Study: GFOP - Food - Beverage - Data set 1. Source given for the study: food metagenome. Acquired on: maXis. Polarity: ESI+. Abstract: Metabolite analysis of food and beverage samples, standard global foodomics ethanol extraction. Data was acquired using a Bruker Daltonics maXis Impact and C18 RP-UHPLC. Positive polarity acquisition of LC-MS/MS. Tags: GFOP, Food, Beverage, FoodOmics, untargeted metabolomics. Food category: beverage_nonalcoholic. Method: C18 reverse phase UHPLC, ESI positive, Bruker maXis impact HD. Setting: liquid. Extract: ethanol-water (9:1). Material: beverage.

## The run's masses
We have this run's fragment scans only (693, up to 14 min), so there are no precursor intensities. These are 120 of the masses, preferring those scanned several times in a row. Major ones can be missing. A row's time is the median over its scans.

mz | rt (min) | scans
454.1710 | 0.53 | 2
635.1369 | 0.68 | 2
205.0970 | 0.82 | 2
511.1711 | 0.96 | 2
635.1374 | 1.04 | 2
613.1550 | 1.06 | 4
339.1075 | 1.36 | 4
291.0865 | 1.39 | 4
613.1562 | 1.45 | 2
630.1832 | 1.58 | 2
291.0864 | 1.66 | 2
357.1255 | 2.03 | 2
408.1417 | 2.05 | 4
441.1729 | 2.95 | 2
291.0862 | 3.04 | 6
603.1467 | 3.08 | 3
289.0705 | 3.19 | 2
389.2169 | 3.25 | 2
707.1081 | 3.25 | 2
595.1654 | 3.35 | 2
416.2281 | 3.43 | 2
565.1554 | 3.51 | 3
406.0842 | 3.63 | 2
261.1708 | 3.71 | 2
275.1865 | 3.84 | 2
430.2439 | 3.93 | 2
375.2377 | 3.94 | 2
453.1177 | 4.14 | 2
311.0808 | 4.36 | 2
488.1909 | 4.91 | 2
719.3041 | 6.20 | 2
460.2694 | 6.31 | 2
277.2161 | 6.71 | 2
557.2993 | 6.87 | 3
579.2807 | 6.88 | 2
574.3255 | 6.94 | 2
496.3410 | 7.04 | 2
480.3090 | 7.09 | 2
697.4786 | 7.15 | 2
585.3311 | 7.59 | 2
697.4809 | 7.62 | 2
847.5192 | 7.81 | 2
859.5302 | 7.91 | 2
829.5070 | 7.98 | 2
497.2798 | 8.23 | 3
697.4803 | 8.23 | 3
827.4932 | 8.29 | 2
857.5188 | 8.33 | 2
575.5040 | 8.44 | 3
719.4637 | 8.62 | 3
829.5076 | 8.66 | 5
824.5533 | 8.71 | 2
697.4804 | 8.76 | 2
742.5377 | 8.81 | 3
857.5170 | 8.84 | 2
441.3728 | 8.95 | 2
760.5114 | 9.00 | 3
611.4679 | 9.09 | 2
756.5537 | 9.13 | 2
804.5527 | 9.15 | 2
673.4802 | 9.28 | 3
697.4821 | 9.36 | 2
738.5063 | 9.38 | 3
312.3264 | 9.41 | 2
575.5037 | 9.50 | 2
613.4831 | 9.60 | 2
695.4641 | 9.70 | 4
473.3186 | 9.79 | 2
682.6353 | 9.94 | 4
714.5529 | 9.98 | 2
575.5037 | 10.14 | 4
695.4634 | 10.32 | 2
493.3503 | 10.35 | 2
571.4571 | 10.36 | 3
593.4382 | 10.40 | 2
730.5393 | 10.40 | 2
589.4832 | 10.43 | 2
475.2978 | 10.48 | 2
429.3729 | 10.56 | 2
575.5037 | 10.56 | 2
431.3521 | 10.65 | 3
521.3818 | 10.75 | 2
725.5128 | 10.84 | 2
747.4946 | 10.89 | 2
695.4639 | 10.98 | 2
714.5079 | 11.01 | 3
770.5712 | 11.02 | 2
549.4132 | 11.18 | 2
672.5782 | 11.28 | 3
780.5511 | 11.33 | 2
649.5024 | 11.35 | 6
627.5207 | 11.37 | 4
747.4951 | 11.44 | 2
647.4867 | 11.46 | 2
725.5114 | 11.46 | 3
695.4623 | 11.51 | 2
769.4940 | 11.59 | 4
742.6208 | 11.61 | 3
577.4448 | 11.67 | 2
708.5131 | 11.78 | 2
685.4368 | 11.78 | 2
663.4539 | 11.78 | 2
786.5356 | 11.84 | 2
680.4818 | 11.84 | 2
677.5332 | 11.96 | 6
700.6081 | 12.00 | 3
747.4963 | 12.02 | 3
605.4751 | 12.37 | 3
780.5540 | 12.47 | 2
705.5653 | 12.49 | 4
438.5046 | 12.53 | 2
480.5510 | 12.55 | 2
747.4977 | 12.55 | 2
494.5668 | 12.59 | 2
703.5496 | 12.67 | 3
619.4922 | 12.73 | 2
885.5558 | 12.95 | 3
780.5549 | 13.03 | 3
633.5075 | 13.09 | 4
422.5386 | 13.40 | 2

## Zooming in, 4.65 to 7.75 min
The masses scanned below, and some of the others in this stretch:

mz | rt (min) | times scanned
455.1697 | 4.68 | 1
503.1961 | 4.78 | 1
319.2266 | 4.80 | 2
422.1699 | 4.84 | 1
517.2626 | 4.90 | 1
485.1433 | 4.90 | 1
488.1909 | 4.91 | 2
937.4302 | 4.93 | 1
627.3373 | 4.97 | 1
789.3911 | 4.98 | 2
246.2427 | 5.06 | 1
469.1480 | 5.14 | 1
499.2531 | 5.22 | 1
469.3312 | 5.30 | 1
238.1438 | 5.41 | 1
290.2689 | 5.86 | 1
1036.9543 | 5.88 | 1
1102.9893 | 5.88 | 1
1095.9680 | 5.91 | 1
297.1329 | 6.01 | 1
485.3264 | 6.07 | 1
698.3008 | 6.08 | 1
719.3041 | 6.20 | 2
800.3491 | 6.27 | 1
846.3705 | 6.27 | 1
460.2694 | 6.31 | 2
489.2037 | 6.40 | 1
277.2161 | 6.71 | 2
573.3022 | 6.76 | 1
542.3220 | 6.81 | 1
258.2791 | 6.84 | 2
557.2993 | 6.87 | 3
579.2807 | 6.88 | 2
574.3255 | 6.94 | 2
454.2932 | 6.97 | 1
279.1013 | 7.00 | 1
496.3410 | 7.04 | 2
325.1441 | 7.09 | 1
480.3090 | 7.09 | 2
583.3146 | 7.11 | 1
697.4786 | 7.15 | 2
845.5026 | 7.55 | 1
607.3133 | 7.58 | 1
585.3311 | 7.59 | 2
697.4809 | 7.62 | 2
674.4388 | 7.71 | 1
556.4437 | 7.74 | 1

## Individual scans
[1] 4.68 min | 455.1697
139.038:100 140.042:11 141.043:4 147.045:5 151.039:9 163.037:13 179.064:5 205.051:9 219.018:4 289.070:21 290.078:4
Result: Tentative composition C25H27O8+.
Peak formulas, by exact mass: 289.070 = C15H13O6+; 151.039 = C8H7O3+; 147.045 = C9H7O2+; 139.038 = C7H7O3+

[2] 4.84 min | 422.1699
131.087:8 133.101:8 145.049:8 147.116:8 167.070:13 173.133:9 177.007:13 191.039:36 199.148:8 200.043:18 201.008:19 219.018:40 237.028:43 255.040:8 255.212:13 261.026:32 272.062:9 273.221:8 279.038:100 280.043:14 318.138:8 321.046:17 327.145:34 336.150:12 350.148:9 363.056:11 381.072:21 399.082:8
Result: Small ions: 173.133 C13H17+, 147.116 C11H15+, 133.101 C10H13+. Formula: undetermined. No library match.

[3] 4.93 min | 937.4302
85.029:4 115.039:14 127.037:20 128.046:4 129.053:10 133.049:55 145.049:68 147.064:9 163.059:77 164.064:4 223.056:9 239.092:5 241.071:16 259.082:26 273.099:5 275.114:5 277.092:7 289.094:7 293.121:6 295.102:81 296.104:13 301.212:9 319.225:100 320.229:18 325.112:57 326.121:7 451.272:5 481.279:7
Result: C43H69O22+; most likely C43H68O22 as [M+H]+. No structure assigned. Likely class: Prenol lipids.
Peak formulas, by exact mass: 481.279 = C26H41O8+; 325.112 = C12H21O10+; 319.225 = C20H31O3+; 295.102 = C11H19O9+; 293.121 = C12H21O8+; 277.092 = C11H17O8+; 259.082 = C11H15O7+; 241.071 = C11H13O6+; 239.092 = C12H15O5+; 163.059 = C6H11O5+; 145.049 = C6H9O4+; 133.049 = C5H9O4+; 115.039 = C5H7O3+
Possible structures for C43H68O22 [M+H]+ (probability): C=C1CC23CCC4C(C)(C(=O)OC5OC(CO)C(O)C(O)C5O)CCCC4(C)C2CC(OC2OC(CO)C(O)C(OC4OC(CO)C(O)C(O)C4O)C2OC2OCC(O)C(O)C2O)C1C3, p=9%; C=C1CC23CCC4C(C)(C(=O)OC5OC(CO)C(O)C(O)C5O)CCCC4(C)C2CCC1(OC1OC(CO)C(O)C(OC2OC(CO)C(O)C(O)C2O)C1OC1OCC(O)C(O)C1O)C3, p=8%; C=C1CC23CCC4C(C)(C(=O)OC5OC(CO)C(O)C(O)C5O)CCCC4(C)C2CCC1(OC1OC(CO)C(O)C(OC2OCC(O)C(O)C2O)C1OC1OC(CO)C(O)C(O)C1O)C3, p=5%; C=C1CC23CCC4C(C)(C(=O)OC5OC(COC6OCC(O)C(O)C6O)C(O)C(O)C5O)CCCC4(C)C2CCC1(OC1OC(CO)C(O)C(O)C1OC1OC(CO)C(O)C(O)C1O)C3, p=4%; C=C1CC23CCC4C(C)(C(=O)OC5OC(CO)C(O)C(OC6OC(CO)C(O)C(O)C6O)C5OC5OCC(O)C(O)C5O)CCCC4(C)C2CCC1(OC1OC(CO)C(O)C(O)C1O)C3, p=3%; not listed, p=71%

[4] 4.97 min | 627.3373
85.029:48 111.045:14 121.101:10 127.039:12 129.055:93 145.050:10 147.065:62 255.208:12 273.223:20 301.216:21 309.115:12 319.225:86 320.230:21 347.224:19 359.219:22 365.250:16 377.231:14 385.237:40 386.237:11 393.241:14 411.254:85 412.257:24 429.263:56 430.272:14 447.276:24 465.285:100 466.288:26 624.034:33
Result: C32H51O12+; most likely C32H50O12 as [M+H]+. No structure assigned. Likely class: Prenol lipids.
Peak formulas, by exact mass: 465.285 = C26H41O7+; 430.272 = C26H38O5+•; 429.263 = C26H37O5+; 385.237 = C24H33O4+; 377.231 = C22H33O5+; 359.219 = C22H31O4+; 319.225 = C20H31O3+; 301.216 = C20H29O2+; 147.065 = C6H11O4+; 145.050 = C6H9O4+; 129.055 = C6H9O3+; 127.039 = C6H7O3+; 121.101 = C9H13+; 85.029 = C4H5O2+
Possible structures for C32H50O12 [M+H]+ (probability): C=C1C2CCC3C4(C)CCCC(C)(C(=O)OC5OC(CO)C(O)C(O)C5O)C4CCC3(C2)C1OC1OC(C)C(O)C(O)C1O, p=6%; C=C1CC23CCC4C(C)(C(=O)OC5OC(CO)C(O)C(O)C5O)CCCC4(C)C2CCC1(OC1CC(O)C(O)C(CO)O1)C3, p=4%; not listed, p=90%

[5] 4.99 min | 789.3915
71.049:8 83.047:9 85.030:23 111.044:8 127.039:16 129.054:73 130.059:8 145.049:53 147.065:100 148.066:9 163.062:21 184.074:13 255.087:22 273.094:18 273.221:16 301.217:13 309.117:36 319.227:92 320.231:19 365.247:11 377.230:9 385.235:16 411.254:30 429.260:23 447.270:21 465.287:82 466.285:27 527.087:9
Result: Likely Dulcoside a, C=C1CC23CCC4C(C)(C(=O)OC5OC(CO)C(O)C(O)C5O)CCCC4(C)C2CCC1(OC1OC(CO)C(O)C(O)C1OC1OC(C)C(O)C(O)C1O)C3 or a close isomer (C38H60O17, [M+H]+). Likely class: Prenol lipids.
Peak formulas, by exact mass: 385.235 = C24H33O4+; 377.230 = C22H33O5+; 365.247 = C25H33O2+; 319.227 = C20H31O3+; 309.117 = C12H21O9+; 301.217 = C20H29O2+; 273.221 = C19H29O+; 147.065 = C6H11O4+; 145.049 = C6H9O4+; 129.054 = C6H9O3+; 127.039 = C6H7O3+; 111.044 = C6H7O2+; 71.049 = C4H7O+
Possible structures for C38H60O17 [M+H]+ (probability): Dulcoside a, C=C1CC23CCC4C(C)(C(=O)OC5OC(CO)C(O)C(O)C5O)CCCC4(C)C2CCC1(OC1OC(CO)C(O)C(O)C1OC1OC(C)C(O)C(O)C1O)C3, p=39%; C=C1CC23CCC4C(C)(C(=O)O)CCCC4(C)C2CCC1(OC1OC(CO)C(O)C(OC2OC(CO)C(O)C(O)C2O)C1OC1OC(C)C(O)C(O)C1O)C3, p=7%; not listed, p=54%

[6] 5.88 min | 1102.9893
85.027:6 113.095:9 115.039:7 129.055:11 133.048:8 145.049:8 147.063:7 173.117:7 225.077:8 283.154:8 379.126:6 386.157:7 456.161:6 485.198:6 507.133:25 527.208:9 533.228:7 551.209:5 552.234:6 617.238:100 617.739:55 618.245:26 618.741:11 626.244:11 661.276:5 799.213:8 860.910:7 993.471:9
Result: Small ions: 173.117 C9H17O3+, 129.055 C6H9O3+, 115.039 C5H7O3+, 85.027 C4H5O2+. Formula: undetermined. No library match.

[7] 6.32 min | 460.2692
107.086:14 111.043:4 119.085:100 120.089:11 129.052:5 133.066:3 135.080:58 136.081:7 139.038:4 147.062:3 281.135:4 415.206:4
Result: Small ions: 119.085 C9H11+, 107.086 C8H11+. Formula: undetermined. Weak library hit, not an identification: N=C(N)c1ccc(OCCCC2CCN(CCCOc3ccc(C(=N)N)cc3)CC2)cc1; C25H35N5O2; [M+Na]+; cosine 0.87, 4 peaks.

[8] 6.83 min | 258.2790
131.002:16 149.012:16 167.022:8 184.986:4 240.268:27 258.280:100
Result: C16H36NO+; most likely C16H35NO as [M+H]+. No structure assigned.

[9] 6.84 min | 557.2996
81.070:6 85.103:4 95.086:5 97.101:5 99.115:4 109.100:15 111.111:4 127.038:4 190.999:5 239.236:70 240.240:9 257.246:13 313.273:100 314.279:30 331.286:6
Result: Tentatively the lipid SQMG 16:0 (C25H48O11S, [M+H]+).
Peak formulas, by exact mass: 313.273 = C19H37O3+; 257.246 = C16H33O2+; 239.236 = C16H31O+; 127.038 = C6H7O3+; 109.100 = C8H13+; 97.101 = C7H13+; 95.086 = C7H11+; 81.070 = C6H9+

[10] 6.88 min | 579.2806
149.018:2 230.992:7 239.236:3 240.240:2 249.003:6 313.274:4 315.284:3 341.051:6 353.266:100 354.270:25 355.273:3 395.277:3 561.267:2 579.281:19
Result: Elutes with scan 9, and together they fit one molecule, C25H48O11S, as [M+H]+ there and [M+Na]+ here. Probably SQMG 16:0, C25H48O11S, as [M+Na]+.
Peak formulas, by exact mass: 579.281 = C25H48NaO11S+ precursor; 353.266 = C19H38NaO4+; 313.274 = C19H37O3+

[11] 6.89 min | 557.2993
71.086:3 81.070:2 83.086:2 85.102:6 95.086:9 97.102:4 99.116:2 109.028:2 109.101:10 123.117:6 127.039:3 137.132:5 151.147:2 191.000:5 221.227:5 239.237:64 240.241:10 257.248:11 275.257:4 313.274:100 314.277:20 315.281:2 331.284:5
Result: Appears at about the same time as scan 10, and together they fit one molecule, C25H48O11S, as [M+Na]+ there and [M+H]+ here. Tentatively the lipid SQMG 16:0 (C25H48O11S, [M+H]+).
Peak formulas, by exact mass: 331.284 = C19H39O4+; 313.274 = C19H37O3+; 257.248 = C16H33O2+; 239.237 = C16H31O+; 221.227 = C16H29+; 191.000 = C6H7O5S+; 137.132 = C10H17+; 123.117 = C9H15+; 109.101 = C8H13+; 95.086 = C7H11+; 85.102 = C6H13+

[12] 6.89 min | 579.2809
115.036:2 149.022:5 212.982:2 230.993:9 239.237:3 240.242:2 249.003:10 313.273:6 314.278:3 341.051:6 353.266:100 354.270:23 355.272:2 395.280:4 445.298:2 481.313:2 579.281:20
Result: Elutes with scan 9, and the two masses fit one molecule, C25H48O11S, as [M+H]+ there and [M+Na]+ here. Probably SQMG 16:0, C25H48O11S, as [M+Na]+.
Peak formulas, by exact mass: 579.281 = C25H48NaO11S+ precursor; 341.051 = C9H18NaO10S+; 313.273 = C19H37O3+; 230.993 = C6H8NaO6S+; 149.022 = C8H5O3+

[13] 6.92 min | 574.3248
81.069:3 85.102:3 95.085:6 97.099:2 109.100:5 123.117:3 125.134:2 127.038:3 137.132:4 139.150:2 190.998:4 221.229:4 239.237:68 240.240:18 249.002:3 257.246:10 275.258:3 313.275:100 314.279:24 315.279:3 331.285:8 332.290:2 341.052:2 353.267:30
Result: Comes out with scan 10, and the two masses fit one molecule, C25H48O11S, as [M+Na]+ there and [M+NH4]+ here. Tentatively the lipid SQMG 16:0 (C25H48O11S, [M+NH4]+).
Peak formulas, by exact mass: 331.285 = C19H39O4+; 313.275 = C19H37O3+; 257.246 = C16H33O2+; 239.237 = C16H31O+; 137.132 = C10H17+; 109.100 = C8H13+; 95.085 = C7H11+

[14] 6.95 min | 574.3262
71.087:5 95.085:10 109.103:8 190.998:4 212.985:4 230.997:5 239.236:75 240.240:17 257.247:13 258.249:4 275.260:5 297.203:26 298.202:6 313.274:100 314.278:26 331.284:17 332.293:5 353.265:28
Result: Comes out with scan 10, and together they fit one molecule, C25H48O11S, as [M+Na]+ there and [M+NH4]+ here. Tentatively the lipid SQMG 16:0 (C25H48O11S, [M+NH4]+).
Peak formulas, by exact mass: 332.293 = C22H38NO+; 331.284 = C19H39O4+; 313.274 = C19H37O3+; 298.202 = C16H28NO4+; 257.247 = C16H33O2+; 239.236 = C16H31O+; 212.985 = C8H5O5S+; 95.085 = C7H11+

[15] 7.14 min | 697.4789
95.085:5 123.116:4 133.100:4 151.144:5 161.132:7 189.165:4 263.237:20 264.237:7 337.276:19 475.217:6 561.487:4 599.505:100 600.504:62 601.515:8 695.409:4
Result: Small ions: 161.132 C12H17+, 95.085 C7H11+. Formula: undetermined. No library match.

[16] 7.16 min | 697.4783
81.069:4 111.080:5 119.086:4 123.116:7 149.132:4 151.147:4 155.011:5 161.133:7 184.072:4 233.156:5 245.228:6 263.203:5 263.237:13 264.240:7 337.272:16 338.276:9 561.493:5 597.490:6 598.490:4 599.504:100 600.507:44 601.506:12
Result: Tentatively the lipid PA 36:4 (C39H69O8P, [M+H]+).
Peak formulas, by exact mass: 599.504 = C39H67O4+; 337.272 = C21H37O3+; 263.237 = C18H31O+; 161.133 = C12H17+; 149.132 = C11H17+; 123.116 = C9H15+; 111.080 = C7H11O+; 81.069 = C6H9+

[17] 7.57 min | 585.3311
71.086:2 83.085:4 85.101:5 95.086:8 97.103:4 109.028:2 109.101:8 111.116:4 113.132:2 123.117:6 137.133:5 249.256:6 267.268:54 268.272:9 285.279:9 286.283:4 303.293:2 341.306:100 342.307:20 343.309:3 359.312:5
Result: Probably SQMG 18:0, C27H52O11S, as [M+H]+.
Peak formulas, by exact mass: 341.306 = C21H41O3+; 285.279 = C18H37O2+; 267.268 = C18H35O+; 137.133 = C10H17+; 123.117 = C9H15+; 109.101 = C8H13+; 95.086 = C7H11+; 85.101 = C6H13+

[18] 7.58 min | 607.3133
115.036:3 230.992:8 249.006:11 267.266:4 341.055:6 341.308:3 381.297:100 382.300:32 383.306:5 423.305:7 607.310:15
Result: Comes out with scan 17, and together they fit one molecule, C27H52O11S, as [M+H]+ there and [M+Na]+ here. Probably SQMG 18:0, C27H52O11S, as [M+Na]+.
Peak formulas, by exact mass: 607.310 = C27H52NaO11S+ precursor; 423.305 = C23H44NaO5+; 249.006 = C8H9O7S+

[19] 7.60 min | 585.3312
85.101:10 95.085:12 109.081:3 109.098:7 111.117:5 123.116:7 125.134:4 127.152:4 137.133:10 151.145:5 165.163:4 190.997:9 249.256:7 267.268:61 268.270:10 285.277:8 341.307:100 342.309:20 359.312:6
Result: Tentative composition C27H53O11S+.

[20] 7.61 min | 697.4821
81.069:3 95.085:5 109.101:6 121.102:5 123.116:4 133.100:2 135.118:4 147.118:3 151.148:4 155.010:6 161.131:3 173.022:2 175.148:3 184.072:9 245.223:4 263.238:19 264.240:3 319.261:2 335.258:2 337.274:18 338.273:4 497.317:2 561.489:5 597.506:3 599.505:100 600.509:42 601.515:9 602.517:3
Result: Tentatively the lipid PA 36:4 (C39H69O8P, [M+H]+).
Peak formulas, by exact mass: 599.505 = C39H67O4+; 561.489 = C36H65O4+; 337.274 = C21H37O3+; 263.238 = C18H31O+; 155.010 = C3H8O5P+; 123.116 = C9H15+; 109.101 = C8H13+; 95.085 = C7H11+

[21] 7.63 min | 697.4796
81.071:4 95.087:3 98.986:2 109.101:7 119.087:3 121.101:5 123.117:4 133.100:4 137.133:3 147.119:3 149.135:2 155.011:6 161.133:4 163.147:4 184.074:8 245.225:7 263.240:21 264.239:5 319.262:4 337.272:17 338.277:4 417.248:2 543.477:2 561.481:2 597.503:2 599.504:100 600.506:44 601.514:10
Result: Tentative composition C39H70O8P+. This ion alone may not settle the call.
Peak formulas, by exact mass: 599.504 = C39H67O4+; 337.272 = C21H37O3+; 245.225 = C18H29+; 161.133 = C12H17+; 133.100 = C10H13+; 121.101 = C9H13+; 109.101 = C8H13+; 81.071 = C6H9+

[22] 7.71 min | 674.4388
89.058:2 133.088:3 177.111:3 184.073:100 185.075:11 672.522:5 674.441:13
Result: Tentative composition C35H65NO9P+. Likely class: Glycerophospholipids.
Peak formulas, by exact mass: 674.441 = C35H65NO9P+ precursor; 184.073 = C5H15NO4P+

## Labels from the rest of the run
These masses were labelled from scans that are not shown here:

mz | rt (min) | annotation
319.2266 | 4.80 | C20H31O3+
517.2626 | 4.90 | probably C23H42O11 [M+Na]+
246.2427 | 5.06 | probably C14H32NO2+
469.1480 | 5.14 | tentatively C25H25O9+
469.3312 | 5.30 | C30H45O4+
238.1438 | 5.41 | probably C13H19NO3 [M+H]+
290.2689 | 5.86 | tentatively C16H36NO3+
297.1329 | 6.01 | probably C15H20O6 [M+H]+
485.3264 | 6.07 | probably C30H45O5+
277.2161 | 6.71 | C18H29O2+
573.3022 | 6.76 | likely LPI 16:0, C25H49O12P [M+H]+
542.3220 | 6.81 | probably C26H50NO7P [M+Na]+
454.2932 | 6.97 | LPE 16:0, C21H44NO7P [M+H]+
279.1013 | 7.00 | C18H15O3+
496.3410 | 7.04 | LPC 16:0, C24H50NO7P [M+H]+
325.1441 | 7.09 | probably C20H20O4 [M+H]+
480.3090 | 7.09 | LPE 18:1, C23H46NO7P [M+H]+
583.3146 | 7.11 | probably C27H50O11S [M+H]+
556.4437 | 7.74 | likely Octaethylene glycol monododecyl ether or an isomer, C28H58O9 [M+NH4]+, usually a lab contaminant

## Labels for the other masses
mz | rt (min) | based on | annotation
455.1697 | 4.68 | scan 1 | tentatively C25H27O8+
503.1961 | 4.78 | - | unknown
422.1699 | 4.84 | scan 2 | unknown
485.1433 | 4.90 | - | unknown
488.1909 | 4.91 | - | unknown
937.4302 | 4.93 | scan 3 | probably C43H68O22 [M+H]+
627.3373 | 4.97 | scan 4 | probably C32H50O12 [M+H]+
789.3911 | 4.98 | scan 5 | likely Dulcoside a or an isomer, C38H60O17 [M+H]+
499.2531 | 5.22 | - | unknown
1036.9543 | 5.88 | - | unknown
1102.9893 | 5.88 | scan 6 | unknown
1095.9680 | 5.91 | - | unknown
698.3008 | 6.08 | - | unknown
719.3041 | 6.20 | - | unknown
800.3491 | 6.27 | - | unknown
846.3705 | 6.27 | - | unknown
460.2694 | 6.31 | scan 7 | unknown
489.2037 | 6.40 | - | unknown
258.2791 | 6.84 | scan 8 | probably C16H35NO [M+H]+
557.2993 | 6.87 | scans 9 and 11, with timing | probably [M+H]+ of the molecule that gives 579.2807 (likely SQMG 16:0)
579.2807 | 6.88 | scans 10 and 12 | likely SQMG 16:0, C25H48O11S [M+Na]+
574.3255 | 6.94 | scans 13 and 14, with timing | probably [M+NH4]+ of the molecule that gives 579.2807 (likely SQMG 16:0)
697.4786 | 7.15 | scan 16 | tentatively PA 36:4, C39H69O8P [M+H]+
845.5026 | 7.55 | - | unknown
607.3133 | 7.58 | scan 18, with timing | probably [M+Na]+ of the molecule that gives 585.3311 (likely SQMG 18:0)
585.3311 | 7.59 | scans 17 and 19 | likely SQMG 18:0, C27H52O11S [M+H]+
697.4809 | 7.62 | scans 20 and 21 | tentatively PA 36:4, C39H69O8P [M+H]+
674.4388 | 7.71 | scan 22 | tentatively C35H65NO9P+

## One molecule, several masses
- At 6.88 min, 3 masses probably come from one molecule, likely SQMG 16:0 (C25H48O11S): 579.2807 [M+Na]+, 557.2993 [M+H]+ and 574.3255 [M+NH4]+.
- At 7.59 min, 2 masses probably come from one molecule, likely SQMG 18:0 (C27H52O11S): 585.3311 [M+H]+ and 607.3133 [M+Na]+.